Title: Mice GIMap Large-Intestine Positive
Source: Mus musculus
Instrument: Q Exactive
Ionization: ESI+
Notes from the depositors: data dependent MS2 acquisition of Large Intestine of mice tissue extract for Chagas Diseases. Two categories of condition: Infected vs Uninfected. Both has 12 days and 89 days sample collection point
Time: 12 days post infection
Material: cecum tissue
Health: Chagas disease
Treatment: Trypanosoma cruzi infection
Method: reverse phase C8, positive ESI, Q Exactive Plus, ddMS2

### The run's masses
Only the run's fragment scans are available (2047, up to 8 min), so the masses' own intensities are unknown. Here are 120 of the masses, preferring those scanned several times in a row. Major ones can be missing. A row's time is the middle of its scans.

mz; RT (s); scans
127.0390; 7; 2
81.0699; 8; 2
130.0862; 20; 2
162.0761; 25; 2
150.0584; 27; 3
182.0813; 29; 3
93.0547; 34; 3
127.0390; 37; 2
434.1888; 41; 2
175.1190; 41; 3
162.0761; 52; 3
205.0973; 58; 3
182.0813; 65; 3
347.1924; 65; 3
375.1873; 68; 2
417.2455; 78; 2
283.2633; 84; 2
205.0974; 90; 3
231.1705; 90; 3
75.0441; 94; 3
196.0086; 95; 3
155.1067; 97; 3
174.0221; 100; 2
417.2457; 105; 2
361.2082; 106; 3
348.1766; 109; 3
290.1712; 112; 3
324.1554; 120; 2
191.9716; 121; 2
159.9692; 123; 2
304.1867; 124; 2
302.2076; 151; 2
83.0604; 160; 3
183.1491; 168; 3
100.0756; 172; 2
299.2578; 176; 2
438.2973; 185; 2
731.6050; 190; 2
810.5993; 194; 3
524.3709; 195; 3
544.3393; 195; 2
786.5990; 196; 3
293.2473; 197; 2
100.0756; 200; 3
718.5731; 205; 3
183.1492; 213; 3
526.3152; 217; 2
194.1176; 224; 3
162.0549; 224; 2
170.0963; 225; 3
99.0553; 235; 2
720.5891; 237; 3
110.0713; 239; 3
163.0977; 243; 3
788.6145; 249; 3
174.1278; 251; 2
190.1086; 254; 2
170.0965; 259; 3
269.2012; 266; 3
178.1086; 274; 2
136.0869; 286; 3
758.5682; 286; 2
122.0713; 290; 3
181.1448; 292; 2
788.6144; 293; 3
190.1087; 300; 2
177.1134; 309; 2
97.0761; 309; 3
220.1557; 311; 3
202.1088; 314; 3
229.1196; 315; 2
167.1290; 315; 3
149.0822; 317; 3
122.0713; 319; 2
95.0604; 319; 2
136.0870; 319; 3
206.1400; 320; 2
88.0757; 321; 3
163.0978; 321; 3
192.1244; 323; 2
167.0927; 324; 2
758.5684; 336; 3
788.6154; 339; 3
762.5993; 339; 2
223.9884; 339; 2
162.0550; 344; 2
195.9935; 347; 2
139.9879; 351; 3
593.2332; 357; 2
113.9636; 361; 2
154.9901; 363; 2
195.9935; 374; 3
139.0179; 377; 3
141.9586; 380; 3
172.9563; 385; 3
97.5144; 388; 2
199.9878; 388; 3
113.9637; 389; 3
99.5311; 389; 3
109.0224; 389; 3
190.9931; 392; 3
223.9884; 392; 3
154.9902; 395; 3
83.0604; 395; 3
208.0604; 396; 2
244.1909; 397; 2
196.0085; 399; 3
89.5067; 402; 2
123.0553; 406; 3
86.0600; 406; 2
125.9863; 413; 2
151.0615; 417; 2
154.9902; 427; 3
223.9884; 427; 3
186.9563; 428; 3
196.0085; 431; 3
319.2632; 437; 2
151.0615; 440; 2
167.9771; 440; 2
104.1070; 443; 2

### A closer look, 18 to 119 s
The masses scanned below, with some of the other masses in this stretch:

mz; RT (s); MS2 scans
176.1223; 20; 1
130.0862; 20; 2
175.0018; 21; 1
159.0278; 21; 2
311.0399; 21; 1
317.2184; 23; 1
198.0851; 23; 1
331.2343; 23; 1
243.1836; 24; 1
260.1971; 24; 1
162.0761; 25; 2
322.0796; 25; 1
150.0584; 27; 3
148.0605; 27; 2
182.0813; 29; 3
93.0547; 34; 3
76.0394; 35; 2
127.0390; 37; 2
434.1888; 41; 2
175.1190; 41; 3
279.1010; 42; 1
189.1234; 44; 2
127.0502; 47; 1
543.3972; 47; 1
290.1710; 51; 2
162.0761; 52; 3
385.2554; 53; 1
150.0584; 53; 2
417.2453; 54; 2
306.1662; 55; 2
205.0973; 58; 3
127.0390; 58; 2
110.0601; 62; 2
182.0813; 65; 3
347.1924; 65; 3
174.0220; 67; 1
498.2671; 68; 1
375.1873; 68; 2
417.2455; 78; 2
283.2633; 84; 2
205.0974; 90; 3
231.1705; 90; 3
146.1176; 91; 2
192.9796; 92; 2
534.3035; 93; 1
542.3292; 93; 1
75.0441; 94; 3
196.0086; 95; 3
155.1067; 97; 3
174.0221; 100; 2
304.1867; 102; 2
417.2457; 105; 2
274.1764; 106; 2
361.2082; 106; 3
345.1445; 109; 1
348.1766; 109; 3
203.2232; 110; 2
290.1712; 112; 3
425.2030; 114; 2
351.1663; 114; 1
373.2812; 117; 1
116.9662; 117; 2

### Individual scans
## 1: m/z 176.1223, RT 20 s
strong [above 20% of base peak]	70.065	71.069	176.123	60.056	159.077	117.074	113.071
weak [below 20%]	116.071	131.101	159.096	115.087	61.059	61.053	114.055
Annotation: [M+H]+ of C6H14N4O2; best candidate, uncertain: Arginine, NC(N)=NCCCC(N)C(=O)O. (p = 0.65) Class: Carboxylic acids and derivatives. What was isolated is the M+1 isotope of that ion.

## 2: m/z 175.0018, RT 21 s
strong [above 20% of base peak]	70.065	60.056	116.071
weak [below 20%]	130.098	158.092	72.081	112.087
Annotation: No formula scored well. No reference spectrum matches.

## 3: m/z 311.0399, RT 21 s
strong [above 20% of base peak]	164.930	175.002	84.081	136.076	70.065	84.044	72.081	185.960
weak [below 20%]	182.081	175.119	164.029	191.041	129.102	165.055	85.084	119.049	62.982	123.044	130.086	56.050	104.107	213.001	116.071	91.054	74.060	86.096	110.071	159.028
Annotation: Small ions: 123.044 C7H7O2+, 110.071 C5H8N3+, 104.107 C5H14NO+, 91.054 C7H7+, 86.096 C5H12N+, 84.081 C5H10N+, 84.044 C4H6NO+, 74.060 C3H8NO+, 72.081 C4H10N+, 70.065 C4H8N+, 56.050 C3H6N+. Commonly read as 84.081 (lysine or pipecolate immonium), 84.044 (glutamate or glutamine fragment), 70.065 (proline immonium), though other structures fit. No formula scored well. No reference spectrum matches.

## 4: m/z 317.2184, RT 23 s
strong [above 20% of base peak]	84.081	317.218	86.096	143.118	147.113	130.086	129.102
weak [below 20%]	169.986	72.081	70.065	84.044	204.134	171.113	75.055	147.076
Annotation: C14H29N4O4+; most likely C14H28N4O4 as [M+H]+. No structure assigned. (p = 0.98). Class: Polypeptides.
Peak formulas, by exact mass: 317.218 C14H29N4O4+ (precursor) | 204.134 C8H18N3O3+ (C6H11NO lost) | 171.113 C8H15N2O2+ (C6H14N2O2 lost) | 147.113 C6H15N2O2+ (C8H14N2O2 lost) | 147.076 C5H11N2O3+ (C9H18N2O lost) | 143.118 C7H15N2O+ (C7H14N2O3 lost) | 130.086 C6H12NO2+ (C8H17N3O2 lost) | 129.102 C6H13N2O+ (C8H16N2O3 lost) | 86.096 C5H12N+ | 84.081 C5H10N+ | 84.044 C4H6NO+ | 75.055 C2H7N2O+ | 72.081 C4H10N+ | 70.065 C4H8N+
Structure candidates for C14H28N4O4 [M+H]+, most likely first: 0.09 leucylglycyllysine, CC(C)CC(N)C(=O)NCC(=O)NC(CCCCN)C(=O)O | 0.07 isoleucylglycyllysine, CCC(C)C(N)C(=O)NCC(=O)NC(CCCCN)C(=O)O | 0.04 glycylisoleucyllysine, CCC(C)C(NC(=O)CN)C(=O)NC(CCCCN)C(=O)O | 0.80 other

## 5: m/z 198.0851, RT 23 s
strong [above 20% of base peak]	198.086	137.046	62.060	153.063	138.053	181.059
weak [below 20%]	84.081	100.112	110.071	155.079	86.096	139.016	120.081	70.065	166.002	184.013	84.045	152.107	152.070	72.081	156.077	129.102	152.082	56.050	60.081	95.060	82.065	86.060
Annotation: Ion formula probably C6H13N3NaO3+. (p = 0.78).
Peak formulas, by exact mass: 198.086 C6H13N3NaO3+ (precursor) | 181.059 C6H10N2NaO3+ (NH3 lost) | 156.077 C6H10N3O2+ | 155.079 C5H12N2NaO2+ (HNCO lost) | 153.063 C5H10N2NaO2+ (CH3NO lost) | 138.053 C5H9NNaO2+ (CH4N2O lost) | 129.102 C6H13N2O+ (NNaO2 lost) | 110.071 C5H8N3+ | 95.060 C5H7N2+ | 86.096 C5H12N+ (CHN2NaO3 lost) | 86.060 C4H8NO+ (C2H5N2NaO2 lost) | 84.081 C5H10N+ (CH3N2NaO3 lost) | 84.045 C4H6NO+ (C2H7N2NaO2 lost) | 82.065 C5H8N+ (CH5N2NaO3 lost) | 72.081 C4H10N+ (C2H3N2NaO3 lost) | 70.065 C4H8N+ (C2H5N2NaO3 lost) | 62.060 C2H8NO+ (C4H5N2NaO2 lost) | 60.081 C3H10N+ (C3H3N2NaO3 lost) | 56.050 C3H6N+ (C3H7N2NaO3 lost)

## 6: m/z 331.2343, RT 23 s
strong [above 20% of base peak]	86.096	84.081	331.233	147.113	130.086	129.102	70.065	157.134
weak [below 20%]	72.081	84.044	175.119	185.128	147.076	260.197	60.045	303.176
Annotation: [M+H]+ of C15H30N4O4; a weak lead is alanylisoleucyllysine, CCC(C)C(NC(=O)C(C)N)C(=O)NC(CCCCN)C(=O)O or something close to it. (p = 0.51). Class: Polypeptides.
Peak formulas, by exact mass: 331.233 C15H31N4O4+ (precursor) | 260.197 C12H26N3O3+ (C3H5NO lost) | 185.128 C9H17N2O2+ (C6H14N2O2 lost) | 175.119 C6H15N4O2+ (C9H16O2 lost) | 157.134 C8H17N2O+ (C7H14N2O3 lost) | 147.113 C6H15N2O2+ (C9H16N2O2 lost) | 147.076 C5H11N2O3+ (C10H20N2O lost) | 130.086 C6H12NO2+ | 129.102 C6H13N2O+ | 86.096 C5H12N+ | 84.081 C5H10N+ | 84.044 C4H6NO+ | 72.081 C4H10N+ | 70.065 C4H8N+ | 60.045 C2H6NO+
Structure candidates for C15H30N4O4 [M+H]+, most likely first: 0.08 alanylisoleucyllysine, CCC(C)C(NC(=O)C(C)N)C(=O)NC(CCCCN)C(=O)O | 0.06 alanylleucyllysine, CC(C)CC(NC(=O)C(C)N)C(=O)NC(CCCCN)C(=O)O | 0.86 other

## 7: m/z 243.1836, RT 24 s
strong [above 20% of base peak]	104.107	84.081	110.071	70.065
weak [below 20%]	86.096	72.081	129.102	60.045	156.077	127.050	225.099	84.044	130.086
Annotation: Small ions: 156.077 C6H10N3O2+, 127.050 C5H7N2O2+, 110.071 C5H8N3+, 104.107 C5H14NO+, 86.096 C5H12N+, 84.081 C5H10N+, 72.081 C4H10N+, 70.065 C4H8N+, 60.045 C2H6NO+. Commonly read as 110.071 (histidine immonium), 104.107 (choline), 84.081 (lysine or pipecolate immonium), though other structures fit. No formula scored well. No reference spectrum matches.

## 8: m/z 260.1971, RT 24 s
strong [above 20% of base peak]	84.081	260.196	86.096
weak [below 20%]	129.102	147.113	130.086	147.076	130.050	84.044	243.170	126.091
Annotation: [M+H]+ of C12H25N3O3; a weak lead is H-Lys-Leu-OH, CC(C)CC(NC(=O)C(N)CCCCN)C(=O)O or something close to it. (p = 0.56). Class: Carboxylic acids and derivatives.
Peak formulas, by exact mass: 260.196 C12H26N3O3+ (precursor) | 243.170 C12H23N2O3+ (NH3 lost) | 147.113 C6H15N2O2+ (C6H11NO lost) | 147.076 C5H11N2O3+ (C7H15N lost) | 130.086 C6H12NO2+ (C6H14N2O lost) | 130.050 C5H8NO3+ (C7H18N2 lost) | 129.102 C6H13N2O+ (C6H13NO2 lost) | 126.091 C7H12NO+ (C5H14N2O2 lost) | 86.096 C5H12N+ (C7H14N2O3 lost) | 84.081 C5H10N+ (C7H16N2O3 lost) | 84.044 C4H6NO+ (C8H20N2O2 lost)

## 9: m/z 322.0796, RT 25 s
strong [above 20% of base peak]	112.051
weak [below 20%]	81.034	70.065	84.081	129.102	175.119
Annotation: Candidate ion formulas, none certain: C10H17N3O7P+, score 0.59. The first would be C10H16N3O7P as [M+H]+. Under C10H17N3O7P+: assigned ions: 129.102 C6H13N2O+, 112.051 C4H6N3O+, 84.081 C5H10N+, 81.034 C5H5O+, 70.065 C4H8N+. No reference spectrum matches.

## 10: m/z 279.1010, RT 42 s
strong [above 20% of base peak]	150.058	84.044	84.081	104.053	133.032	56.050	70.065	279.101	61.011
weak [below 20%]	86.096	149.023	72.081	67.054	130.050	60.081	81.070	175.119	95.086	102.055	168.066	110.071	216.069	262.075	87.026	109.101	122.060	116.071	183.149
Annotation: [M+H]+ of C10H18N2O5S. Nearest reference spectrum gamma-Glutamylmethionine, CSCCC(N=C(O)CCC(N)C(=O)O)C(=O)O; the fit is partial, so an isomer is as likely. Belongs to Organic acids and derivatives / Carboxylic acids and derivatives.
Peak formulas, by exact mass: 279.101 C10H19N2O5S+ (precursor) | 262.075 C10H16NO5S+ (NH3 lost) | 216.069 C9H14NO3S+ (CH5NO2 lost) | 168.066 C8H10NO3+ | 150.058 C5H12NO2S+ (C5H7NO3 lost) | 133.032 C5H9O2S+ (C5H10N2O3 lost) | 130.050 C5H8NO3+ (C5H11NO2S lost) | 122.060 C7H8NO+ | 104.053 C4H10NS+ (C6H9NO5 lost) | 102.055 C4H8NO2+ (C6H11NO3S lost) | 87.026 C4H7S+ (C6H12N2O5 lost) | 84.044 C4H6NO+ (C6H13NO4S lost) | 61.011 C2H5S+ | 56.050 C3H6N+

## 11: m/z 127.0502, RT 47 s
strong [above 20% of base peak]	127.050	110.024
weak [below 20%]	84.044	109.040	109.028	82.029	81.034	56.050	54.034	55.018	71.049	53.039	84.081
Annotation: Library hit: Thymine; C5H6N2O2; [M+H]+; Cc1cnc(O)nc1O. Compound class: Diazines.
Peak formulas, by exact mass: 127.050 C5H7N2O2+ (precursor) | 110.024 C5H4NO2+ (NH3 lost) | 109.040 C5H5N2O+ (H2O lost) | 84.044 C4H6NO+ (HNCO lost) | 82.029 C4H4NO+ (CH3NO lost) | 56.050 C3H6N+ (C2HNO2 lost) | 54.034 C3H4N+ (C2H3NO2 lost)

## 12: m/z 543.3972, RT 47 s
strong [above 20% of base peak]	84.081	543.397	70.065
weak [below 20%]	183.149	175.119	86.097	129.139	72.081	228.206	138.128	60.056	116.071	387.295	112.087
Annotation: C25H51N8O5+; most likely C25H50N8O5 as [M+H]+. No structure assigned. (p = 0.93).
Peak formulas, by exact mass: 543.397 C25H51N8O5+ (precursor) | 228.206 C12H26N3O+ | 183.149 C10H19N2O+ | 175.119 C6H15N4O2+ | 138.128 C9H16N+ | 129.139 C7H17N2+ | 116.071 C5H10NO2+ | 112.087 C5H10N3+ | 86.097 C5H12N+ | 84.081 C5H10N+ | 72.081 C4H10N+ | 70.065 C4H8N+

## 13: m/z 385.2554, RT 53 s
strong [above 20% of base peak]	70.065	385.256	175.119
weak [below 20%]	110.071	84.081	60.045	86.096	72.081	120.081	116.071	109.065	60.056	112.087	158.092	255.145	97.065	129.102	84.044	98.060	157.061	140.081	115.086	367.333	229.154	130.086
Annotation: C17H32N6O4, [M+H]+: CCC(C)C(N)C(=O)N1CCCC1C(=O)NC(CCCN=C(N)N)C(=O)O or an isomer (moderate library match).
Peak formulas, by exact mass: 385.256 C17H33N6O4+ (precursor) | 255.145 C11H19N4O3+ (C6H14N2O lost) | 229.154 C11H21N2O3+ (C6H12N4O lost) | 175.119 C6H15N4O2+ | 158.092 C6H12N3O2+ | 140.081 C6H10N3O+ | 116.071 C5H10NO2+ | 115.086 C5H11N2O+ | 112.087 C5H10N3+ | 110.071 C5H8N3+ | 98.060 C5H8NO+ | 86.096 C5H12N+ | 84.081 C5H10N+ | 84.044 C4H6NO+ | 72.081 C4H10N+ | 70.065 C4H8N+

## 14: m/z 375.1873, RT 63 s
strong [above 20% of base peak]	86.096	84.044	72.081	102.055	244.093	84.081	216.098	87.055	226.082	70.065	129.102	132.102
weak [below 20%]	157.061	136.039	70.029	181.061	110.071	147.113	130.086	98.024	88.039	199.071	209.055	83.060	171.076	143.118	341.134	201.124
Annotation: C15H27N4O7+; most likely C15H26N4O7 as [M+H]+. No structure assigned. (p = 0.77).
Peak formulas, by exact mass: 244.093 C9H14N3O5+ (C6H13NO2 lost) | 226.082 C9H12N3O4+ (C6H15NO3 lost) | 216.098 C8H14N3O4+ (C7H13NO3 lost) | 201.124 C9H17N2O3+ (C6H10N2O4 lost) | 199.071 C8H11N2O4+ (C7H16N2O3 lost) | 181.061 C8H9N2O3+ (C7H18N2O4 lost) | 171.076 C7H11N2O3+ | 157.061 C6H9N2O3+ | 147.113 C6H15N2O2+ | 143.118 C7H15N2O+ | 136.039 C7H6NO2+ | 132.102 C6H14NO2+ | 130.086 C6H12NO2+ | 129.102 C6H13N2O+ | 110.071 C5H8N3+ | 102.055 C4H8NO2+ | 98.024 C4H4NO2+ | 88.039 C3H6NO2+ | 87.055 C3H7N2O+ | 86.096 C5H12N+ | 84.081 C5H10N+ | 84.044 C4H6NO+ | 83.060 C4H7N2+ | 72.081 C4H10N+ | 70.065 C4H8N+ | 70.029 C3H4NO+
Structure candidates for C15H26N4O7 [M+H]+, most likely first: 0.07 Gln-Asp-Ile, CCC(C)C(NC(=O)C(CC(=O)O)NC(=O)C(N)CCC(N)=O)C(=O)O | 0.03 Asn-Glu-Ile, CCC(C)C(NC(=O)C(CCC(=O)O)NC(=O)C(N)CC(N)=O)C(=O)O | 0.90 other

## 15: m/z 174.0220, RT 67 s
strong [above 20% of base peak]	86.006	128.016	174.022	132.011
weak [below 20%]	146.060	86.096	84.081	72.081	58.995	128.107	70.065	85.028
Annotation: Ion formula probably C6H8NO3S+. (p = 0.59).
Peak formulas, by exact mass: 174.022 C6H8NO3S+ (precursor) | 132.011 C4H6NO2S+ (C2H2O lost) | 128.016 C5H6NOS+ (CH2O2 lost) | 86.006 C3H4NS+ (C3H4O3 lost) | 85.028 C4H5O2+ (C2H3NOS lost) | 70.065 C4H8N+ (C2O3S lost) | 58.995 C2H3S+ (C4H5NO3 lost)
Structure candidates for C6H7NO3S [M+H]+, most likely first: 0.14 CC(=O)C1=NC(C(=O)O)CS1 (in silico) | 0.86 other

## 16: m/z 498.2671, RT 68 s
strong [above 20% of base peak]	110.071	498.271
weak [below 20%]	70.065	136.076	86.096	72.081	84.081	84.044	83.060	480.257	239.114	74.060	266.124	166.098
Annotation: C21H36N7O7+; most likely C21H35N7O7 as [M+H]+. No structure assigned. (p = 0.96). Class: Polypeptides.
Peak formulas, by exact mass: 498.271 C21H36N7O7+ (precursor) | 480.257 C21H34N7O6+ (H2O lost) | 239.114 C10H15N4O3+ | 166.098 C8H12N3O+ | 136.076 C8H10NO+ | 110.071 C5H8N3+ | 86.096 C5H12N+ | 84.081 C5H10N+ | 84.044 C4H6NO+ | 83.060 C4H7N2+ | 74.060 C3H8NO+ | 72.081 C4H10N+ | 70.065 C4H8N+
Structure candidates for C21H35N7O7 [M+H]+, most likely first: 0.09 CC(C)CC(NC(=O)C(CCC(N)=O)NC(=O)C(NC(=O)C(N)Cc1cnc[nH]1)C(C)O)C(=O)O (in silico) | 0.07 CCC(C)C(NC(=O)C(CCC(N)=O)NC(=O)C(NC(=O)C(N)Cc1cnc[nH]1)C(C)O)C(=O)O (in silico) | 0.84 other

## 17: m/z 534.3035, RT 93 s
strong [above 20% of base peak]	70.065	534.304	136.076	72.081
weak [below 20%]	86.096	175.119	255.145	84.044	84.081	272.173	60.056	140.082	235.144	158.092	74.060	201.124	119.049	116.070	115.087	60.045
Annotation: C25H40N7O6+; most likely C25H39N7O6 as [M+H]+. No structure assigned. (p = 0.99).
Peak formulas, by exact mass: 534.304 C25H40N7O6+ (precursor) | 272.173 C11H22N5O3+ | 255.145 C11H19N4O3+ | 235.144 C13H19N2O2+ | 201.124 C9H17N2O3+ | 175.119 C6H15N4O2+ | 158.092 C6H12N3O2+ | 140.082 C6H10N3O+ | 136.076 C8H10NO+ | 119.049 C8H7O+ | 116.070 C5H10NO2+ | 115.087 C5H11N2O+ | 86.096 C5H12N+ | 84.081 C5H10N+ | 84.044 C4H6NO+ | 74.060 C3H8NO+ | 72.081 C4H10N+ | 70.065 C4H8N+ | 60.045 C2H6NO+

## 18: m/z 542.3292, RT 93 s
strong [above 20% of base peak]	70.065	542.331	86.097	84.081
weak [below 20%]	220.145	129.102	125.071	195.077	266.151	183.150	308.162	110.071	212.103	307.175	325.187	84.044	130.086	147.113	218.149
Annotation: C24H44N7O7+; most likely C24H43N7O7 as [M+H]+. No structure assigned. (p = 0.97). Class: Polypeptides.
Peak formulas, by exact mass: 542.331 C24H44N7O7+ (precursor) | 325.187 C15H25N4O4+ | 307.175 C14H27O7+ | 266.151 C13H20N3O3+ | 220.145 C12H18N3O+ | 218.149 C9H20N3O3+ | 212.103 C9H14N3O3+ | 195.077 C9H11N2O3+ | 183.150 C10H19N2O+ | 147.113 C6H15N2O2+ | 130.086 C6H12NO2+ | 129.102 C6H13N2O+ | 125.071 C6H9N2O+ | 110.071 C5H8N3+ | 86.097 C5H12N+ | 84.081 C5H10N+ | 84.044 C4H6NO+ | 70.065 C4H8N+
Structure candidates for C24H43N7O7 [M+H]+, most likely first: 0.15 CC(C)CC(NC(=O)C1CCCN1C(=O)C(N)CC(N)=O)C(=O)NC(C)C(=O)NC(CCCCN)C(=O)O (in silico) | 0.85 other

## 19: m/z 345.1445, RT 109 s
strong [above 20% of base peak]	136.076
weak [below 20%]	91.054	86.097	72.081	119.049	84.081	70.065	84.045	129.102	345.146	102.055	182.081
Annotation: Level 3: C18H20N2O5 | [M+H]+ | Tyr-Tyr or isomer | NC(Cc1ccc(O)cc1)C(O)=NC(Cc1ccc(O)cc1)C(=O)O. Belongs to Organic acids and derivatives / Carboxylic acids and derivatives.
Peak formulas, by exact mass: 345.146 C18H21N2O5+ (precursor) | 182.081 C9H12NO3+ (C9H9NO2 lost) | 136.076 C8H10NO+ | 119.049 C8H7O+ | 91.054 C7H7+

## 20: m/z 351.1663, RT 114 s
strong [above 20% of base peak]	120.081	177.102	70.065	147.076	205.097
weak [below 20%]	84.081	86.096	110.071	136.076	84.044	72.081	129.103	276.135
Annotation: C16H23N4O5+; most likely C16H22N4O5 as [M+H]+. No structure assigned. (p = 0.96).
Peak formulas, by exact mass: 276.135 C14H18N3O3+ (C2H5NO2 lost) | 205.097 C11H13N2O2+ (C5H10N2O3 lost) | 177.102 C10H13N2O+ (C6H10N2O4 lost) | 147.076 C5H11N2O3+ | 136.076 C8H10NO+ | 129.103 C6H13N2O+ | 120.081 C8H10N+ | 110.071 C5H8N3+ | 86.096 C5H12N+ | 84.081 C5H10N+ | 84.044 C4H6NO+ | 72.081 C4H10N+ | 70.065 C4H8N+
Structure candidates for C16H22N4O5 [M+H]+, most likely first: 0.47 Gly-Phe-Gln, NCC(=O)NC(Cc1ccccc1)C(=O)NC(CCC(N)=O)C(=O)O | 0.53 other

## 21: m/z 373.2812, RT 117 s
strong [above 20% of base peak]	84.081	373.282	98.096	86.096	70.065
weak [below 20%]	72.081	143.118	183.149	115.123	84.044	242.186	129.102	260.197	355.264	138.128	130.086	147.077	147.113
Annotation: C18H37N4O4+; most likely C18H36N4O4 as [M+H]+. No structure assigned. (p = 0.99).
Peak formulas, by exact mass: 373.282 C18H37N4O4+ (precursor) | 260.197 C12H26N3O3+ (C6H11NO lost) | 242.186 C12H24N3O2+ (C6H13NO2 lost) | 183.149 C10H19N2O+ (C8H18N2O3 lost) | 147.113 C6H15N2O2+ | 147.077 C5H11N2O3+ | 143.118 C7H15N2O+ | 138.128 C9H16N+ | 130.086 C6H12NO2+ | 129.102 C6H13N2O+ | 115.123 C6H15N2+ | 98.096 C6H12N+ | 86.096 C5H12N+ | 84.081 C5H10N+ | 84.044 C4H6NO+ | 72.081 C4H10N+ | 70.065 C4H8N+

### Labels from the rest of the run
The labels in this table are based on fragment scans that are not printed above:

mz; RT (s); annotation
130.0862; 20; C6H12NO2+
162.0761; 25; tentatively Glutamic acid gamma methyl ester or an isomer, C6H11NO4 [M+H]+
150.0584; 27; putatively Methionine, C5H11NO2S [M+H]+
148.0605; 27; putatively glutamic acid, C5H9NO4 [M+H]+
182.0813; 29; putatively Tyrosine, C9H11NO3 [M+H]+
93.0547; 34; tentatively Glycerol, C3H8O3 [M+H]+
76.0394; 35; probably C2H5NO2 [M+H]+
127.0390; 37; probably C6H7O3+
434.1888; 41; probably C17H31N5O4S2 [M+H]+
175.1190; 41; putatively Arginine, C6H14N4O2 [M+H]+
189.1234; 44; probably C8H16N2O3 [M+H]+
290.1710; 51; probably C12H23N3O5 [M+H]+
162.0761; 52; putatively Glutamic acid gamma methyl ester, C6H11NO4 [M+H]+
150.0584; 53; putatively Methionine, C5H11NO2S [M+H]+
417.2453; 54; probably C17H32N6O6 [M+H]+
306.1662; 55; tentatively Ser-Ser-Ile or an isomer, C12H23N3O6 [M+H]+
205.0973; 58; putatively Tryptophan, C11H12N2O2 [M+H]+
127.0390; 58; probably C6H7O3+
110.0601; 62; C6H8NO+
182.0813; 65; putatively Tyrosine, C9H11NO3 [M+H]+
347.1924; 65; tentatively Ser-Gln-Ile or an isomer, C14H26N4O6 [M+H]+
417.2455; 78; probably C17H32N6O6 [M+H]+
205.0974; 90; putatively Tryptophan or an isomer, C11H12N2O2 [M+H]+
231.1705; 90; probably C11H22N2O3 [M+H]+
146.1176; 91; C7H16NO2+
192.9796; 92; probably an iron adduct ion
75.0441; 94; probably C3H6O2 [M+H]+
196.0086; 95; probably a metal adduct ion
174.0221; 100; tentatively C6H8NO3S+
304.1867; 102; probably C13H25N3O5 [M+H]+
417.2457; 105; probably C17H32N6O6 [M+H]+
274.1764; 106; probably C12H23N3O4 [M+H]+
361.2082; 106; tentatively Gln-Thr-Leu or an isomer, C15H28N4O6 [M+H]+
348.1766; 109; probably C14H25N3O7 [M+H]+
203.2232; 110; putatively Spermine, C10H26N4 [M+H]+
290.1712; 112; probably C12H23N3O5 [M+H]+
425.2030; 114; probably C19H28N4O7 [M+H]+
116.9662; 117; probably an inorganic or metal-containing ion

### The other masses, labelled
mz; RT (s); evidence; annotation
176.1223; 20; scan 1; perhaps an isotope peak of C6H15N4O2+
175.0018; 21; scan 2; no label
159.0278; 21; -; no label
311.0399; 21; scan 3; no label
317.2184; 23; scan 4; probably C14H28N4O4 [M+H]+
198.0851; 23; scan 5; tentatively C6H13N3NaO3+
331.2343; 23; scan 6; tentatively alanylisoleucyllysine or an isomer, C15H30N4O4 [M+H]+
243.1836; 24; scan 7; no label
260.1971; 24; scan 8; tentatively H-Lys-Leu-OH or an isomer, C12H25N3O3 [M+H]+
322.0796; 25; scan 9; no label
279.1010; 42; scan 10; tentatively gamma-Glutamylmethionine or an isomer, C10H18N2O5S [M+H]+
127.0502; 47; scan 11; putatively Thymine, C5H6N2O2 [M+H]+
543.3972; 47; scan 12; probably C25H50N8O5 [M+H]+
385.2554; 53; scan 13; tentatively CCC(C)C(N)C(=O)N1CCCC1C(=O)NC(CCCN=C(N)N)C(=O)O or an isomer, C17H32N6O4 [M+H]+
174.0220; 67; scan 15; tentatively C6H8NO3S+
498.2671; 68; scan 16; probably C21H35N7O7 [M+H]+
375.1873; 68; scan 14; probably C15H26N4O7 [M+H]+
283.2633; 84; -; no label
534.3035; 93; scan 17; probably C25H39N7O6 [M+H]+
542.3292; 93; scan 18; probably C24H43N7O7 [M+H]+
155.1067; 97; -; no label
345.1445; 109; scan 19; tentatively Tyr-Tyr or an isomer, C18H20N2O5 [M+H]+
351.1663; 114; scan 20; probably C16H22N4O5 [M+H]+
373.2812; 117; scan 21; probably C18H36N4O4 [M+H]+